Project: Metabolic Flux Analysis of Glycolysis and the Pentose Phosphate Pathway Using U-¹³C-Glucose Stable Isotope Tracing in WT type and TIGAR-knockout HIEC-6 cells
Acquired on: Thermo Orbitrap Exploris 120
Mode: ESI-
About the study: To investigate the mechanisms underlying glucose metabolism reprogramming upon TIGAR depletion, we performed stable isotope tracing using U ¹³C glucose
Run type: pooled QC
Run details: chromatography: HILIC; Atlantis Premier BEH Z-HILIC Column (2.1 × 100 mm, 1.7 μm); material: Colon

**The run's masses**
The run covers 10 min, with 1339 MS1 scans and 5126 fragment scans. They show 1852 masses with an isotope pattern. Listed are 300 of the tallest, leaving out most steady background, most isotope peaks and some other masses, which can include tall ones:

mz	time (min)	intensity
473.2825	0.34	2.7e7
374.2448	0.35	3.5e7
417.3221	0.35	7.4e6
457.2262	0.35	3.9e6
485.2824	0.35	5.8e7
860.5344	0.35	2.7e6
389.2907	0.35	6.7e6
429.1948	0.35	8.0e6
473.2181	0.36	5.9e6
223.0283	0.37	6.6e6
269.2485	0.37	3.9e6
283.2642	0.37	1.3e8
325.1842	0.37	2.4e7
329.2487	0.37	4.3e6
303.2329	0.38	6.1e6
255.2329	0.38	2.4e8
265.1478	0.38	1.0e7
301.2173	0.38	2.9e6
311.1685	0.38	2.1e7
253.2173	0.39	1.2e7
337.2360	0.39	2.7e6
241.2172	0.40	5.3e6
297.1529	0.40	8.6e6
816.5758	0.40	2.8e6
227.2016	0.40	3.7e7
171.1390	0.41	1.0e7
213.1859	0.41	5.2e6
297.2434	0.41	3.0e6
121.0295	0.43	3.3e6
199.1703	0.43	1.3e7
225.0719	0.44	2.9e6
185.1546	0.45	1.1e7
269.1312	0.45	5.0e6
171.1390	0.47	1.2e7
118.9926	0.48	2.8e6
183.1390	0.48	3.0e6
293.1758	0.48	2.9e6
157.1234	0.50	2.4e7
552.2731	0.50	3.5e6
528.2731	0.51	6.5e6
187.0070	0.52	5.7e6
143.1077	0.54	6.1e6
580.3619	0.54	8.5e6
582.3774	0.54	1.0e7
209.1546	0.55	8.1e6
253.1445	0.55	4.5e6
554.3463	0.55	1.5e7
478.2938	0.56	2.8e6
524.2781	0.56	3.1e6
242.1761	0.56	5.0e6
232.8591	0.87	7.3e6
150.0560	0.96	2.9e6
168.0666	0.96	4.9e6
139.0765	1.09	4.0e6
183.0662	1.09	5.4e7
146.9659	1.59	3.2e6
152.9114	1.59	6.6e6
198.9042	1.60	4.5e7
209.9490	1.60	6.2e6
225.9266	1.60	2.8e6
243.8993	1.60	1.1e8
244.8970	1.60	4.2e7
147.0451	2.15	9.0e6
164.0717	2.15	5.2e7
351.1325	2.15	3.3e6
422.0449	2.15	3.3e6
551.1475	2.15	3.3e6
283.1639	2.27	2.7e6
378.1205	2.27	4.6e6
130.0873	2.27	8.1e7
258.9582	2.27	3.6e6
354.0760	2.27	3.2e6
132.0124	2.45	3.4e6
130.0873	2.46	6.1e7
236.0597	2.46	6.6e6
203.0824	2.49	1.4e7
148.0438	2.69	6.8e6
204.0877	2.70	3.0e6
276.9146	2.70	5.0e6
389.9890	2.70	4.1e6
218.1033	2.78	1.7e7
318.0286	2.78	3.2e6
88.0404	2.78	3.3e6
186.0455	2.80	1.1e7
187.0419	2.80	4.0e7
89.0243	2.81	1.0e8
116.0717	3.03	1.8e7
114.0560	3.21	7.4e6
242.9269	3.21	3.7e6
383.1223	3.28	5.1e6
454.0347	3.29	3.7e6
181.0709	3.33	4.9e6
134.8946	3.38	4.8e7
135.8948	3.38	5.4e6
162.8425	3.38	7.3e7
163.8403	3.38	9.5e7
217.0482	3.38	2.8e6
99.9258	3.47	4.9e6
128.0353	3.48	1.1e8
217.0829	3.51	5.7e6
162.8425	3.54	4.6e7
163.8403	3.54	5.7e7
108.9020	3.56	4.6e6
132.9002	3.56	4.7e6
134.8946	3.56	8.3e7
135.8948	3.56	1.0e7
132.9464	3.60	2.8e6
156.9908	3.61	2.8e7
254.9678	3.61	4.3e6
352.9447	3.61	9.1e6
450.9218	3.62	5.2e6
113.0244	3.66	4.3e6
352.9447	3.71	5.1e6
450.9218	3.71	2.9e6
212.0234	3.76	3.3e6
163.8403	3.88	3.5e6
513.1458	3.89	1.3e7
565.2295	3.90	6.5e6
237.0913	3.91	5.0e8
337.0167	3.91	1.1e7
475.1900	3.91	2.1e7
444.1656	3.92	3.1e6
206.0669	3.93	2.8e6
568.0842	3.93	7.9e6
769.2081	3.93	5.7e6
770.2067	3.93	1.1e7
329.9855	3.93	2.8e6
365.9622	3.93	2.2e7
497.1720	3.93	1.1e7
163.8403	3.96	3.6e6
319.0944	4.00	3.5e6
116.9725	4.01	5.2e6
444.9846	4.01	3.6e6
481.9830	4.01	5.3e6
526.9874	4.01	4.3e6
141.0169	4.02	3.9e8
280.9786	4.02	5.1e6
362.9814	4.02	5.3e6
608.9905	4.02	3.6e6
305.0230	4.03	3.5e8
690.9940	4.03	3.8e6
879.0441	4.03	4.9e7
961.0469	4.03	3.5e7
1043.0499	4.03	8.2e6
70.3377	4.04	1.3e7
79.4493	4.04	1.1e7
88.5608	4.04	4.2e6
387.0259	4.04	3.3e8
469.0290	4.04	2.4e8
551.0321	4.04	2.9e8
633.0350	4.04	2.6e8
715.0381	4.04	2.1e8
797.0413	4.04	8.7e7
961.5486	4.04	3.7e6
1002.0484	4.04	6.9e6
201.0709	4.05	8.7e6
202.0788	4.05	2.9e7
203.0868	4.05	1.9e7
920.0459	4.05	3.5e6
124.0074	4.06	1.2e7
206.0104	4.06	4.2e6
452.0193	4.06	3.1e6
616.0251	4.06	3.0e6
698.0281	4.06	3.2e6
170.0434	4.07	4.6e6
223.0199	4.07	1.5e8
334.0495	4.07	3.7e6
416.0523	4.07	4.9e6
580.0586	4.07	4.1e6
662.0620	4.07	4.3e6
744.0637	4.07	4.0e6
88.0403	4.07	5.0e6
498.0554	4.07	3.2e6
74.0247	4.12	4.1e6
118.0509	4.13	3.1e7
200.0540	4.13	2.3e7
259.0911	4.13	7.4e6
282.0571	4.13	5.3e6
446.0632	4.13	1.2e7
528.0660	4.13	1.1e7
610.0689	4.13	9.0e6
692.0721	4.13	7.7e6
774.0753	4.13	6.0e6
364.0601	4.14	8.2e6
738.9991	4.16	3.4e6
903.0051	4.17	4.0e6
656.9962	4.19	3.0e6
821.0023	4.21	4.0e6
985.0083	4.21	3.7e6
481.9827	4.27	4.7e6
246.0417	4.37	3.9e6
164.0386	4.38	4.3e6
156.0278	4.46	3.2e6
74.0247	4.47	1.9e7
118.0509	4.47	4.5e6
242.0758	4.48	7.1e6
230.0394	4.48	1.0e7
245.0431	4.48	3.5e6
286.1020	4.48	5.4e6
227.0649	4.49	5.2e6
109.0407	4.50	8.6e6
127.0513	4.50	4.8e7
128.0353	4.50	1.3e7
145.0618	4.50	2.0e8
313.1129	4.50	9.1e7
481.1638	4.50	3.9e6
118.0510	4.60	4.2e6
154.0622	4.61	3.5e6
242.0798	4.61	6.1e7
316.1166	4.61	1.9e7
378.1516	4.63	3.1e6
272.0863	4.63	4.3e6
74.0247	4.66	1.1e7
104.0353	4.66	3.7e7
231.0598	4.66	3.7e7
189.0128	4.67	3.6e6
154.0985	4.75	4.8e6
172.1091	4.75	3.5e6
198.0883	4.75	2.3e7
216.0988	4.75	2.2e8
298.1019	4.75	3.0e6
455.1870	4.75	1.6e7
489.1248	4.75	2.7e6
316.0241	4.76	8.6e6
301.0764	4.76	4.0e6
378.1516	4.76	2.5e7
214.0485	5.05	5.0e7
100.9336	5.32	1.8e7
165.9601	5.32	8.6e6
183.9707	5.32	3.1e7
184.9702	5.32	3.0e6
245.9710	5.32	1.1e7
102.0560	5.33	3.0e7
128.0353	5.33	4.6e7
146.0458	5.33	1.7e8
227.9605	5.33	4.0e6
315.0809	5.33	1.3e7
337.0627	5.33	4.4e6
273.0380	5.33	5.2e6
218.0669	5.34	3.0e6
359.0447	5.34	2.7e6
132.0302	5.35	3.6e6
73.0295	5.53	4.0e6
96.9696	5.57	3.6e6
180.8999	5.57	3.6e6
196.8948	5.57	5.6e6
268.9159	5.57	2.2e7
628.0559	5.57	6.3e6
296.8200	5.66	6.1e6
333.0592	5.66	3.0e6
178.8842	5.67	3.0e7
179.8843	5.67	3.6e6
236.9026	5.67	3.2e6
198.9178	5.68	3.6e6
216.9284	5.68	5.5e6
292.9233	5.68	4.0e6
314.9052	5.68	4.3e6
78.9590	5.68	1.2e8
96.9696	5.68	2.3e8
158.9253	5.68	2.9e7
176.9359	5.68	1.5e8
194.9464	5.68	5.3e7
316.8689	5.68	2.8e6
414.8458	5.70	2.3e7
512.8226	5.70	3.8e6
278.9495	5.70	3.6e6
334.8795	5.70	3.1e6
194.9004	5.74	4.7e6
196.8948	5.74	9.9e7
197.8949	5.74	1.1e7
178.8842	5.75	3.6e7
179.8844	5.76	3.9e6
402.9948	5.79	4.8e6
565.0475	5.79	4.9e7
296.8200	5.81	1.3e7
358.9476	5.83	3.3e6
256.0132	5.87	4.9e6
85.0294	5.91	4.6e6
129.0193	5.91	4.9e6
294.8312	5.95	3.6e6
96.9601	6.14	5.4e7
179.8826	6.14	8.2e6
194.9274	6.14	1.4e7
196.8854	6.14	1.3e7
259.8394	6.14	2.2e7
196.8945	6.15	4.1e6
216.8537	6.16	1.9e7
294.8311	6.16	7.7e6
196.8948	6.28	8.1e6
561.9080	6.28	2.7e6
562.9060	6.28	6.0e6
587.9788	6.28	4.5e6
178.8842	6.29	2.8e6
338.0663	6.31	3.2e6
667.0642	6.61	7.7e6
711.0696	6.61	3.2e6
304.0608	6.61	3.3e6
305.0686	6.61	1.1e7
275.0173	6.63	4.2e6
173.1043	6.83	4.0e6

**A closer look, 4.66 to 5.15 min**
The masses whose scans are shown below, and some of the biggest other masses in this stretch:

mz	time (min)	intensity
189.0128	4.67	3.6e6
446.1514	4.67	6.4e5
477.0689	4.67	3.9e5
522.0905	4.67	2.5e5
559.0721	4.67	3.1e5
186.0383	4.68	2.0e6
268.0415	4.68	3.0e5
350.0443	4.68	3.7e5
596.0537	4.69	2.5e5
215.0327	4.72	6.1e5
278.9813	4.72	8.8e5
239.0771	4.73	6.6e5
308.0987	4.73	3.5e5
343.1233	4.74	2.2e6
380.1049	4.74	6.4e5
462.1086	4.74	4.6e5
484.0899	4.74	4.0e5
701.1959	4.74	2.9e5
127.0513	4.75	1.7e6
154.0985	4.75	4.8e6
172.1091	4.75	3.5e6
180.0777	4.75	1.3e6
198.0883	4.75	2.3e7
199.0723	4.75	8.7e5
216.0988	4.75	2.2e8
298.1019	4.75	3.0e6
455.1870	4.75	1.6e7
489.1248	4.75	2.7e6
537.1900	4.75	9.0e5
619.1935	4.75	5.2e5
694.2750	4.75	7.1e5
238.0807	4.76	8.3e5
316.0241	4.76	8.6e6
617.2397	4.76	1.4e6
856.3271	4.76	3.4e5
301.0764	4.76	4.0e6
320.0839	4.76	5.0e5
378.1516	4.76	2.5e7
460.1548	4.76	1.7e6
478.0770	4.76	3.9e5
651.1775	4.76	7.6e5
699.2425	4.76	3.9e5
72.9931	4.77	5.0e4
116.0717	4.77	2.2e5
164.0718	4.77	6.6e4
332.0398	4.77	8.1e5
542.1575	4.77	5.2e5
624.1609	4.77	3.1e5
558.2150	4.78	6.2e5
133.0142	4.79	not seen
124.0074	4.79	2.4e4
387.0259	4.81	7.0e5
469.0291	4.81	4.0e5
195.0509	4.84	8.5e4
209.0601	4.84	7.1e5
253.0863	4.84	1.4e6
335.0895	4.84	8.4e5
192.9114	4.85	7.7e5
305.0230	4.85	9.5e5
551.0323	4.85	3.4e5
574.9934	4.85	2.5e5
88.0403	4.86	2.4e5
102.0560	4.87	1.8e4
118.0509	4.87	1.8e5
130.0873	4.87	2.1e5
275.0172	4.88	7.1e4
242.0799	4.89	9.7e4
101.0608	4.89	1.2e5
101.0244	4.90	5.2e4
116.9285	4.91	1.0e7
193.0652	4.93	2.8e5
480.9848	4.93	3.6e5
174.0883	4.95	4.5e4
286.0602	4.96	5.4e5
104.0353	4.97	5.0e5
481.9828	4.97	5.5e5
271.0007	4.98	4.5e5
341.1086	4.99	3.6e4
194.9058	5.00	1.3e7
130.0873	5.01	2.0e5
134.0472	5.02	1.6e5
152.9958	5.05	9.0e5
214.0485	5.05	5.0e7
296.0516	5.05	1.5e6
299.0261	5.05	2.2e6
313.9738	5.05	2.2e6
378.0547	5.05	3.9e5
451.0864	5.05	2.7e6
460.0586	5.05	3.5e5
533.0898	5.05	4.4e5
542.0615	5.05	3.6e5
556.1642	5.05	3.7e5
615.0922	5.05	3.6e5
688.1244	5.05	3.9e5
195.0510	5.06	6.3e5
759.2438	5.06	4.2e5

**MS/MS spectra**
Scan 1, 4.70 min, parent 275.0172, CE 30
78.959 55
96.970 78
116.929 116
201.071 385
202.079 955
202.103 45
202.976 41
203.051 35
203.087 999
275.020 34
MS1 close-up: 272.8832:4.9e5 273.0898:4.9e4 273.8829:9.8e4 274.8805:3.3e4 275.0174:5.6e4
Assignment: The ion is C6H12O10P-. Some main peaks are unassigned, so the spectrum may be mixed.

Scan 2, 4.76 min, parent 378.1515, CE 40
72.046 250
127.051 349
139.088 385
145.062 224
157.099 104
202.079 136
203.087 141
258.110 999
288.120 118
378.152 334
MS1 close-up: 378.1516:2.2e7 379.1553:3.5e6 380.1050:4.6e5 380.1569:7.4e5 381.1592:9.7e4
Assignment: Ion formula probably C14H24N3O9-.
Annotated peaks: 378.152 = C14H24N3O9- (precursor); 288.120 = C11H18N3O6- (C3H6O3 lost); 258.110 = C10H16N3O5-; 157.099 = C7H13N2O2-; 145.062 = C5H9N2O3-; 139.088 = C7H11N2O-; 127.051 = C5H7N2O2-; 72.046 = C3H6NO-

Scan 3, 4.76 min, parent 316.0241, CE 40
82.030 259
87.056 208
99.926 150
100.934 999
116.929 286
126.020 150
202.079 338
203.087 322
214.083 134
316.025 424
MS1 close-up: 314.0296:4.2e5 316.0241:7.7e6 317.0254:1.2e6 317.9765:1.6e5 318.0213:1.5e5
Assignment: Small ions: 126.020 C5H4NO3-, 87.056 C3H7N2O-, 82.030 C4H4NO-.

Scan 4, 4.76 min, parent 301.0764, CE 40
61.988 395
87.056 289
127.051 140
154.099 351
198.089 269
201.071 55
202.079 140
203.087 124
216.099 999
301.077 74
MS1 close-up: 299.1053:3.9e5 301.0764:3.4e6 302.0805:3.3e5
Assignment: Small ions: 87.056 C3H7N2O-.

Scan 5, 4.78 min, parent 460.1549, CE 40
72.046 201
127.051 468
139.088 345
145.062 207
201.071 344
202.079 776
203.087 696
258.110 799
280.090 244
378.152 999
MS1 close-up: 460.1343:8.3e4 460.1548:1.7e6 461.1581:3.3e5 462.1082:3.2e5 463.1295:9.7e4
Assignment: Level 4: C22H27N3O6S | [M-H]-.
Annotated peaks: 378.152 = C20H26O5S-•; 280.090 = C21H12O-•; 258.110 = C10H16N3O5-; 145.062 = C5H9N2O3-; 139.088 = C7H11N2O-; 127.051 = C5H7N2O2-; 72.046 = C3H6NO-

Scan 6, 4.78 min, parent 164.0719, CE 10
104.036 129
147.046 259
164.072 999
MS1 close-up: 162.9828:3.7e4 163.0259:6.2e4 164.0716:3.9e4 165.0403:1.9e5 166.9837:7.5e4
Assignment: Ion C9H10NO2-, likely [M-H]- of C9H11NO2; structure open. This scan alone may not settle the call.
Annotated peaks: 164.072 = C9H10NO2- (precursor); 147.046 = C9H7O2- (NH3 lost)

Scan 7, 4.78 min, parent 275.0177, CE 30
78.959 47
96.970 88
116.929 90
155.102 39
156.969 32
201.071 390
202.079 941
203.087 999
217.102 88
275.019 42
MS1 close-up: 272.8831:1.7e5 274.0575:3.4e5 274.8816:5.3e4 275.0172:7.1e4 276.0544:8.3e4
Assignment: The ion is C6H12O10P-. Some main peaks are unassigned, so the spectrum may be mixed.

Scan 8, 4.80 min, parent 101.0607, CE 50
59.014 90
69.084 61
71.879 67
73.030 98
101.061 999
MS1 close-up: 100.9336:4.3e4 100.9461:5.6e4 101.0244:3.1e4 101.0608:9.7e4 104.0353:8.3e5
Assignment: Ion C5H9O2-, likely [M-H]- of C5H10O2; structure open. The spectrum may be mixed.
Ranked candidates for C5H10O2 [M-H]-: 2-methylcyclobutane-1,1-diol, CC1CCC1(O)O (37%); Ethyl propionate, CCOC(=O)CC (5%); not listed (58%)
Annotated peaks: 101.061 = C5H9O2- (precursor); 73.030 = C3H5O2- (C2H4 lost); 59.014 = C2H3O2- (C3H6 lost)

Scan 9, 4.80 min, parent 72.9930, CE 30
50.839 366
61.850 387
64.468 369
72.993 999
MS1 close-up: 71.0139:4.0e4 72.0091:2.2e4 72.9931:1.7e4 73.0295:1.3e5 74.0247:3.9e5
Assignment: The ion is C2HO3-. Another ion of the same compound would help confirm this. The spectrum may be mixed.

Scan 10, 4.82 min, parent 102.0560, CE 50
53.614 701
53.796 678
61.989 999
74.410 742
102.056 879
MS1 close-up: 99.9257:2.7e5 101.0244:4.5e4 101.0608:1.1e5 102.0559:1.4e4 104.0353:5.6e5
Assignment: The ion is C4H8NO2-. Possibly formed in the source. Some main peaks are unassigned, so the spectrum may be mixed.

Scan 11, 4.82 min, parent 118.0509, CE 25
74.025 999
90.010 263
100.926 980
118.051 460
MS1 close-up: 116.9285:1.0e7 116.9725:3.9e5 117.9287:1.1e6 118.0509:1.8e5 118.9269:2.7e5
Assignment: [M-H]- of C4H9NO3; best candidate, uncertain: threonine, CC(O)C(N)C(=O)O. The spectrum may be mixed.

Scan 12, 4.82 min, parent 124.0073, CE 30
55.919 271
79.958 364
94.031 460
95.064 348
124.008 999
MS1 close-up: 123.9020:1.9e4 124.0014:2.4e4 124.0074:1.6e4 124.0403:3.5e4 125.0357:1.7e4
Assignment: The ion is C2H6NO3S-. Possibly formed in the source. The spectrum may be mixed.

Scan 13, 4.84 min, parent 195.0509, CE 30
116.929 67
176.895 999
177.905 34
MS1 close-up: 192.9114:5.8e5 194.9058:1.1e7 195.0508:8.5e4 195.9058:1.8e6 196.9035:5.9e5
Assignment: Ion formula probably C6H11O7-. The spectrum may be mixed.

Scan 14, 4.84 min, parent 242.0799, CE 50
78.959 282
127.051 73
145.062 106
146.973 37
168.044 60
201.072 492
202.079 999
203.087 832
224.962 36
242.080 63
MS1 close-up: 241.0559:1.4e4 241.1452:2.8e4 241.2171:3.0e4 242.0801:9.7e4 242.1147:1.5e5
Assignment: The ion is C7H17NO6P-. This scan alone may not settle the call. Some main peaks are unassigned, so the spectrum may be mixed. The spectrum may be mixed.

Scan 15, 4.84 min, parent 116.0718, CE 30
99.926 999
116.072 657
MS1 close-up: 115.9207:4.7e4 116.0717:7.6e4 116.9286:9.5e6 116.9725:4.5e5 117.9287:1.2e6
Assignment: The ion is C5H10NO2-. This scan alone may not settle the call.

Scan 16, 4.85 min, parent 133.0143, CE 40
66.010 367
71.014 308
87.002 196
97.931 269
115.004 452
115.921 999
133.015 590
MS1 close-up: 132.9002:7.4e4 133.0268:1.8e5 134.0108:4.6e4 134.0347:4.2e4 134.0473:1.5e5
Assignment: Ion C4H5O5-, likely [M-H]- of C4H6O5; structure open.

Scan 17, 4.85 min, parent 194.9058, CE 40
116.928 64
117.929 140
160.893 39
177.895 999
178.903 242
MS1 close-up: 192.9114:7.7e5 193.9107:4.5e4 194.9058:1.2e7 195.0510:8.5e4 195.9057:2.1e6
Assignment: Reads as inorganic or metal-containing ion.

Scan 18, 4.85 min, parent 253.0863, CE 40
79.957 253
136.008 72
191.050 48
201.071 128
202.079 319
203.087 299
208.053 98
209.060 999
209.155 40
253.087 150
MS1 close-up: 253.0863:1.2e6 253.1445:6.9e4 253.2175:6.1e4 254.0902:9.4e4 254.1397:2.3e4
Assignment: Ion C8H17N2O5S-, likely [M-H]- of C8H18N2O5S; structure open. Class: Diazinanes.
Ranked candidates for C8H18N2O5S [M-H]-: O=S(=O)(O)CCN1CC[N+]([O-])(CCO)CC1 (in silico) (11%); not listed (89%)
Annotated peaks: 253.087 = C8H17N2O5S- (precursor); 209.060 = C6H13N2O4S- (C2H4O lost); 191.050 = C6H11N2O3S- (C2H6O2 lost); 136.008 = C3H6NO3S-

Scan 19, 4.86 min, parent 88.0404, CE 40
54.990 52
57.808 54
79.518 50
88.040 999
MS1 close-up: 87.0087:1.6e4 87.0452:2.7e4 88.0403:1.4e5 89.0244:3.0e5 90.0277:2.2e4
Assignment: The ion is C3H6NO2-. This scan alone may not settle the call.

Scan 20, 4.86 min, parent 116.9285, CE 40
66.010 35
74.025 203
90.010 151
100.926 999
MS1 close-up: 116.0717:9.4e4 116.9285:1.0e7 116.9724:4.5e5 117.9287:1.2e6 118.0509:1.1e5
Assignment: Reads as inorganic or metal-containing ion. This scan alone may not settle the call.

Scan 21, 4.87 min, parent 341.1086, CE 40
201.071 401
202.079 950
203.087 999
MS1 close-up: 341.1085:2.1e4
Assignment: Ranked ion formulas (unconfirmed): C22H14FN2O- 0.14.

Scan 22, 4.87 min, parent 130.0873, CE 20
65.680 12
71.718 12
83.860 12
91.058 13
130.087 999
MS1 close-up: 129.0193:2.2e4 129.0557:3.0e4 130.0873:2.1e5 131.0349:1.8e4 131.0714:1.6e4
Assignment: The ion is C6H12NO2-. This scan alone may not settle the call.

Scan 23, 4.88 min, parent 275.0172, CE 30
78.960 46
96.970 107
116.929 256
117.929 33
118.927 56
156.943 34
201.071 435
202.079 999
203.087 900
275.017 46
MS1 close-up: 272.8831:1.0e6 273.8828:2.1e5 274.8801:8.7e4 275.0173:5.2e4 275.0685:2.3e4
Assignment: The ion is C6H12O10P-. Some main peaks are unassigned, so the spectrum may be mixed. The spectrum may be mixed.

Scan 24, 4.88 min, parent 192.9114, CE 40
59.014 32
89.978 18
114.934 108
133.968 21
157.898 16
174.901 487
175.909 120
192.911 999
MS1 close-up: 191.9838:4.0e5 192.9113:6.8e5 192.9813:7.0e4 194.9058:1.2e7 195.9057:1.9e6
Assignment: Reads as inorganic or metal-containing ion.

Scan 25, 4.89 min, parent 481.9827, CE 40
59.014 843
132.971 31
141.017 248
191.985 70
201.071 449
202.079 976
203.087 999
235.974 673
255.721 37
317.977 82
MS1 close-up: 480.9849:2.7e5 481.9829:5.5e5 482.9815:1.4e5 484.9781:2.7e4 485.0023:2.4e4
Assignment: Likely salt cluster ion: C10H17NO12PNa3K-.

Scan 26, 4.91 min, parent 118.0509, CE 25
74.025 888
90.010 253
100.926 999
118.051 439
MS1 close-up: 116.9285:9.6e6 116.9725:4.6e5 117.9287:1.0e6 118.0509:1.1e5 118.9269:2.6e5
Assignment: The ion is C4H8NO3-. The spectrum may be mixed.

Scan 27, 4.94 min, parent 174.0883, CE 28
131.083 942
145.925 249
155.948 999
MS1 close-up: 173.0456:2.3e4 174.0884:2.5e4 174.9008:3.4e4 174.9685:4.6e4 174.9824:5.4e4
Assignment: Ion C6H12N3O3-, likely [M-H]- of C6H13N3O3; structure open. The spectrum may be mixed.

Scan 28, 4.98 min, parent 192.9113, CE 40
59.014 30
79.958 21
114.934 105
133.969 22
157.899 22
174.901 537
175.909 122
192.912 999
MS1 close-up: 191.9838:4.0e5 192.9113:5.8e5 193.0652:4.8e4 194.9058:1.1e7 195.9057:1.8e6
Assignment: Reads as inorganic or metal-containing ion.

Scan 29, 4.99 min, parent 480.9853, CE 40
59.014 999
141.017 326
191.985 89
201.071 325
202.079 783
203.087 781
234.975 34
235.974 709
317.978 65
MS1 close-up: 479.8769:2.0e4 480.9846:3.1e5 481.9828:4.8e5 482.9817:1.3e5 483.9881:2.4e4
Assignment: Likely copper adduct ion: CuC16H17NO10Cl-.

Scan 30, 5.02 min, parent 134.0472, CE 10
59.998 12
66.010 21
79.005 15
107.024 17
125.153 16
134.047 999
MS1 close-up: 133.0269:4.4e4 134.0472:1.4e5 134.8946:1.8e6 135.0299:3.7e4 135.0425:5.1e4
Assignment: The ion is C5H4N5-.

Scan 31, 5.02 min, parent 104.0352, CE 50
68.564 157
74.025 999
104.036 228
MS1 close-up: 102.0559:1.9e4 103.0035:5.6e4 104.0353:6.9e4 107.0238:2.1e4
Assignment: Ion C3H6NO3-, likely [M-H]- of C3H7NO3; structure open. This scan alone may not settle the call.
Ranked candidates for C3H7NO3 [M-H]-: SERINE, NC(CO)C(=O)O (29%); not listed (71%)
Annotated peaks: 104.036 = C3H6NO3- (precursor); 74.025 = C2H4NO2- (CH2O lost)

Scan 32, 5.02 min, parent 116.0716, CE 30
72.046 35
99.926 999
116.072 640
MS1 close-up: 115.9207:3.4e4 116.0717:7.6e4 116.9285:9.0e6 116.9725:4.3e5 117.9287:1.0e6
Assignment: Ion formula probably C5H10NO2-. Some main peaks are unassigned, so the spectrum may be mixed.

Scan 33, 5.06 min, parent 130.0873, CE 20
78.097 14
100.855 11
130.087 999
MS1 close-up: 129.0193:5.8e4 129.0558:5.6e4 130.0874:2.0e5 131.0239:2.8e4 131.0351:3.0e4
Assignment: The ion is C6H12NO2-. This scan alone may not settle the call.

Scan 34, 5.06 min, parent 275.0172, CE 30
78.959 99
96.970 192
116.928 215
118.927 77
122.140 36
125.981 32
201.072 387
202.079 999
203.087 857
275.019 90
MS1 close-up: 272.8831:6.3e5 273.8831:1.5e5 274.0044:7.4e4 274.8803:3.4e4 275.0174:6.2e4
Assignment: The ion is C6H12O10P-. Some main peaks are unassigned, so the spectrum may be mixed.

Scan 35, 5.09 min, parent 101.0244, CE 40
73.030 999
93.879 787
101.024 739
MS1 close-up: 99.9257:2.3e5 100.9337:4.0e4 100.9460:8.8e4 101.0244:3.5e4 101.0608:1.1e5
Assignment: The ion is C4H5O3-. This scan alone may not settle the call. The spectrum may be mixed.
Annotated peaks: 101.024 = C4H5O3- (precursor); 73.030 = C3H5O2- (CO lost)

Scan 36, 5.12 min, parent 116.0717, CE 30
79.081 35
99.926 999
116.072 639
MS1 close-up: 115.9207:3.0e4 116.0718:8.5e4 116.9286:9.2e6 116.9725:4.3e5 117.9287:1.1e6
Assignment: Ion formula probably C5H10NO2-. This scan alone may not settle the call. Some main peaks are unassigned, so the spectrum may be mixed.

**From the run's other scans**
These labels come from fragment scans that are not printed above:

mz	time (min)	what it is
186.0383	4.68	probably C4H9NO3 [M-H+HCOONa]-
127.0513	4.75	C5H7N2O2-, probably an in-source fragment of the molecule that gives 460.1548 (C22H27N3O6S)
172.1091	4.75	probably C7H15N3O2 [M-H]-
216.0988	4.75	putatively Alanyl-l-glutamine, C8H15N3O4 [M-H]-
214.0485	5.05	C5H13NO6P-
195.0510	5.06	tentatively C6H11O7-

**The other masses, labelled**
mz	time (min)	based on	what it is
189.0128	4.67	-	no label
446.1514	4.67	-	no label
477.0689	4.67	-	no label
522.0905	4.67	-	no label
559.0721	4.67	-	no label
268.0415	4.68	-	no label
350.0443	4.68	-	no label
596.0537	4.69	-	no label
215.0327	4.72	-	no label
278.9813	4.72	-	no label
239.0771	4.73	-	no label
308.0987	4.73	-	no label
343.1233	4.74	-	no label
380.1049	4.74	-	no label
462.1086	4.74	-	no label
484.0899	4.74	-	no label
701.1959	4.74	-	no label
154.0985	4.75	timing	probably [M-H-H2O]- of the molecule that gives 172.1091 (C7H15N3O2)
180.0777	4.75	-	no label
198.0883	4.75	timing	probably [M-H-H2O]- of the molecule that gives 216.0988 (putatively Alanyl-l-glutamine)
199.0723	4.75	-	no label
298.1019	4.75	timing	probably [M-H+CH3COONa]- of the molecule that gives 216.0988 (putatively Alanyl-l-glutamine)
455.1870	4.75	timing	probably [2M+Na-2H]- of the molecule that gives 216.0988 (putatively Alanyl-l-glutamine)
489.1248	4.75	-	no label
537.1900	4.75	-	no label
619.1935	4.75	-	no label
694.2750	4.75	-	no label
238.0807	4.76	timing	probably [M+Na-2H]- of the molecule that gives 216.0988 (putatively Alanyl-l-glutamine)
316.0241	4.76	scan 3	no label
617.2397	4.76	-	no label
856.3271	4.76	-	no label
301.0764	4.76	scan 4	no label
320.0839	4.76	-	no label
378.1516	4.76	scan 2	tentatively C14H24N3O9-
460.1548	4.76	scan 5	probably C22H27N3O6S [M-H]-
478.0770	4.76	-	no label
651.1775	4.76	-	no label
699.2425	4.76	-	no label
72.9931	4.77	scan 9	probably C2HO3- (the spectrum may be mixed)
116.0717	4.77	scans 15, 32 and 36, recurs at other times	probably C5H10NO2- (perhaps background, or a peak's tail)
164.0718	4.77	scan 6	probably C9H11NO2 [M-H]-
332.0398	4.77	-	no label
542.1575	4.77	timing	probably [M-H+CH3COONa]- of the molecule that gives 460.1548 (C22H27N3O6S)
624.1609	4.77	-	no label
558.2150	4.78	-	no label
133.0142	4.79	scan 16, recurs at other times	probably C4H6O5 [M-H]- (not in the survey scan, so doubtful) (perhaps background, or a peak's tail)
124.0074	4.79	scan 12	probably C2H6NO3S- (the spectrum may be mixed)
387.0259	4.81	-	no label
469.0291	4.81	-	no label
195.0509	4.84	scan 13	tentatively C6H11O7- (the spectrum may be mixed)
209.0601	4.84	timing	probably an in-source fragment of the molecule that gives 253.0863 (C8H18N2O5S)
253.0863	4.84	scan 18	probably C8H18N2O5S [M-H]-
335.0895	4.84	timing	probably [M-H+CH3COONa]- of the molecule that gives 253.0863 (C8H18N2O5S)
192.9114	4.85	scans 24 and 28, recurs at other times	probably an inorganic or metal-containing ion (perhaps background, or a peak's tail)
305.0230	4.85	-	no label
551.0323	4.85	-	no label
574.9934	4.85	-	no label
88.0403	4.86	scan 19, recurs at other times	probably C3H6NO2- (perhaps background, or a peak's tail)
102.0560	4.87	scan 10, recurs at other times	probably C4H8NO2- (the spectrum may be mixed) (perhaps background, or a peak's tail)
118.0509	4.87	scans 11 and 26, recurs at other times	tentatively threonine, C4H9NO3 [M-H]- (the spectrum may be mixed) (perhaps background, or a peak's tail)
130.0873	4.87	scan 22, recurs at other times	probably C6H12NO2- (perhaps background, or a peak's tail)
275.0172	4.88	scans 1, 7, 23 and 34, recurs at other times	probably C6H12O10P- (the spectrum may be mixed) (perhaps background, or a peak's tail)
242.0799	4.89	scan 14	probably C7H17NO6P- (the spectrum may be mixed)
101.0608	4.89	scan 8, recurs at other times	probably C5H10O2 [M-H]- (the spectrum may be mixed) (perhaps background, or a peak's tail)
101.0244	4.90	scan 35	probably C4H5O3- (the spectrum may be mixed)
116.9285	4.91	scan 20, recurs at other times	probably an inorganic or metal-containing ion (perhaps background, or a peak's tail)
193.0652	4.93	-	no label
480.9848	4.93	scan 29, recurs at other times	probably a copper adduct ion (perhaps background, or a peak's tail)
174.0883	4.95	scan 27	probably C6H13N3O3 [M-H]- (the spectrum may be mixed)
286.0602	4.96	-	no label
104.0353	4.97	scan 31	probably C3H7NO3 [M-H]-
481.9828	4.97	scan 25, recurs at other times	probably a salt cluster ion (perhaps background, or a peak's tail)
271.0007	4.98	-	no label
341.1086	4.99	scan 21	no label
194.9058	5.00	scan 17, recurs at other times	probably an inorganic or metal-containing ion (perhaps background, or a peak's tail)
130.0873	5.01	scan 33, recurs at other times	probably C6H12NO2- (perhaps background, or a peak's tail)
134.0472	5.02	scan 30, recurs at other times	probably C5H4N5- (perhaps background, or a peak's tail)
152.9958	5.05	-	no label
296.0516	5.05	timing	probably [M-H+CH3COONa]- of the molecule that gives 214.0485 (C5H14NO6P)
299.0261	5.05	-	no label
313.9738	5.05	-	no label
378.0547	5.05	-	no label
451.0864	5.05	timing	probably [2M+Na-2H]- of the molecule that gives 214.0485 (C5H14NO6P)
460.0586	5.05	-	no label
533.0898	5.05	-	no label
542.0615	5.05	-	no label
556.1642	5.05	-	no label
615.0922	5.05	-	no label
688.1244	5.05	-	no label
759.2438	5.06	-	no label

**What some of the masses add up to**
- At 4.75 min, 5 masses probably come from one molecule, putatively Alanyl-l-glutamine (C8H15N3O4): 216.0988 [M-H]-, 238.0807 [M+Na-2H]-, 298.1019 [M-H+CH3COONa]-, 198.0883 [M-H-H2O]- and 455.1870 [2M+Na-2H]-.
- At 4.75 min, 2 masses probably come from one molecule, C7H15N3O2: 172.1091 [M-H]- and 154.0985 [M-H-H2O]-.
- At 4.76 min, 3 masses probably come from one molecule, C22H27N3O6S: 460.1548 [M-H]-, 542.1575 [M-H+CH3COONa]- and 127.0513 fragment.
- At 4.84 min, 3 masses probably come from one molecule, C8H18N2O5S: 253.0863 [M-H]-, 335.0895 [M-H+CH3COONa]- and 209.0601 fragment.
- At 5.05 min, 3 masses probably come from one molecule, C5H14NO6P: 214.0485 [M-H]-, 296.0516 [M-H+CH3COONa]- and 451.0864 [2M+Na-2H]-.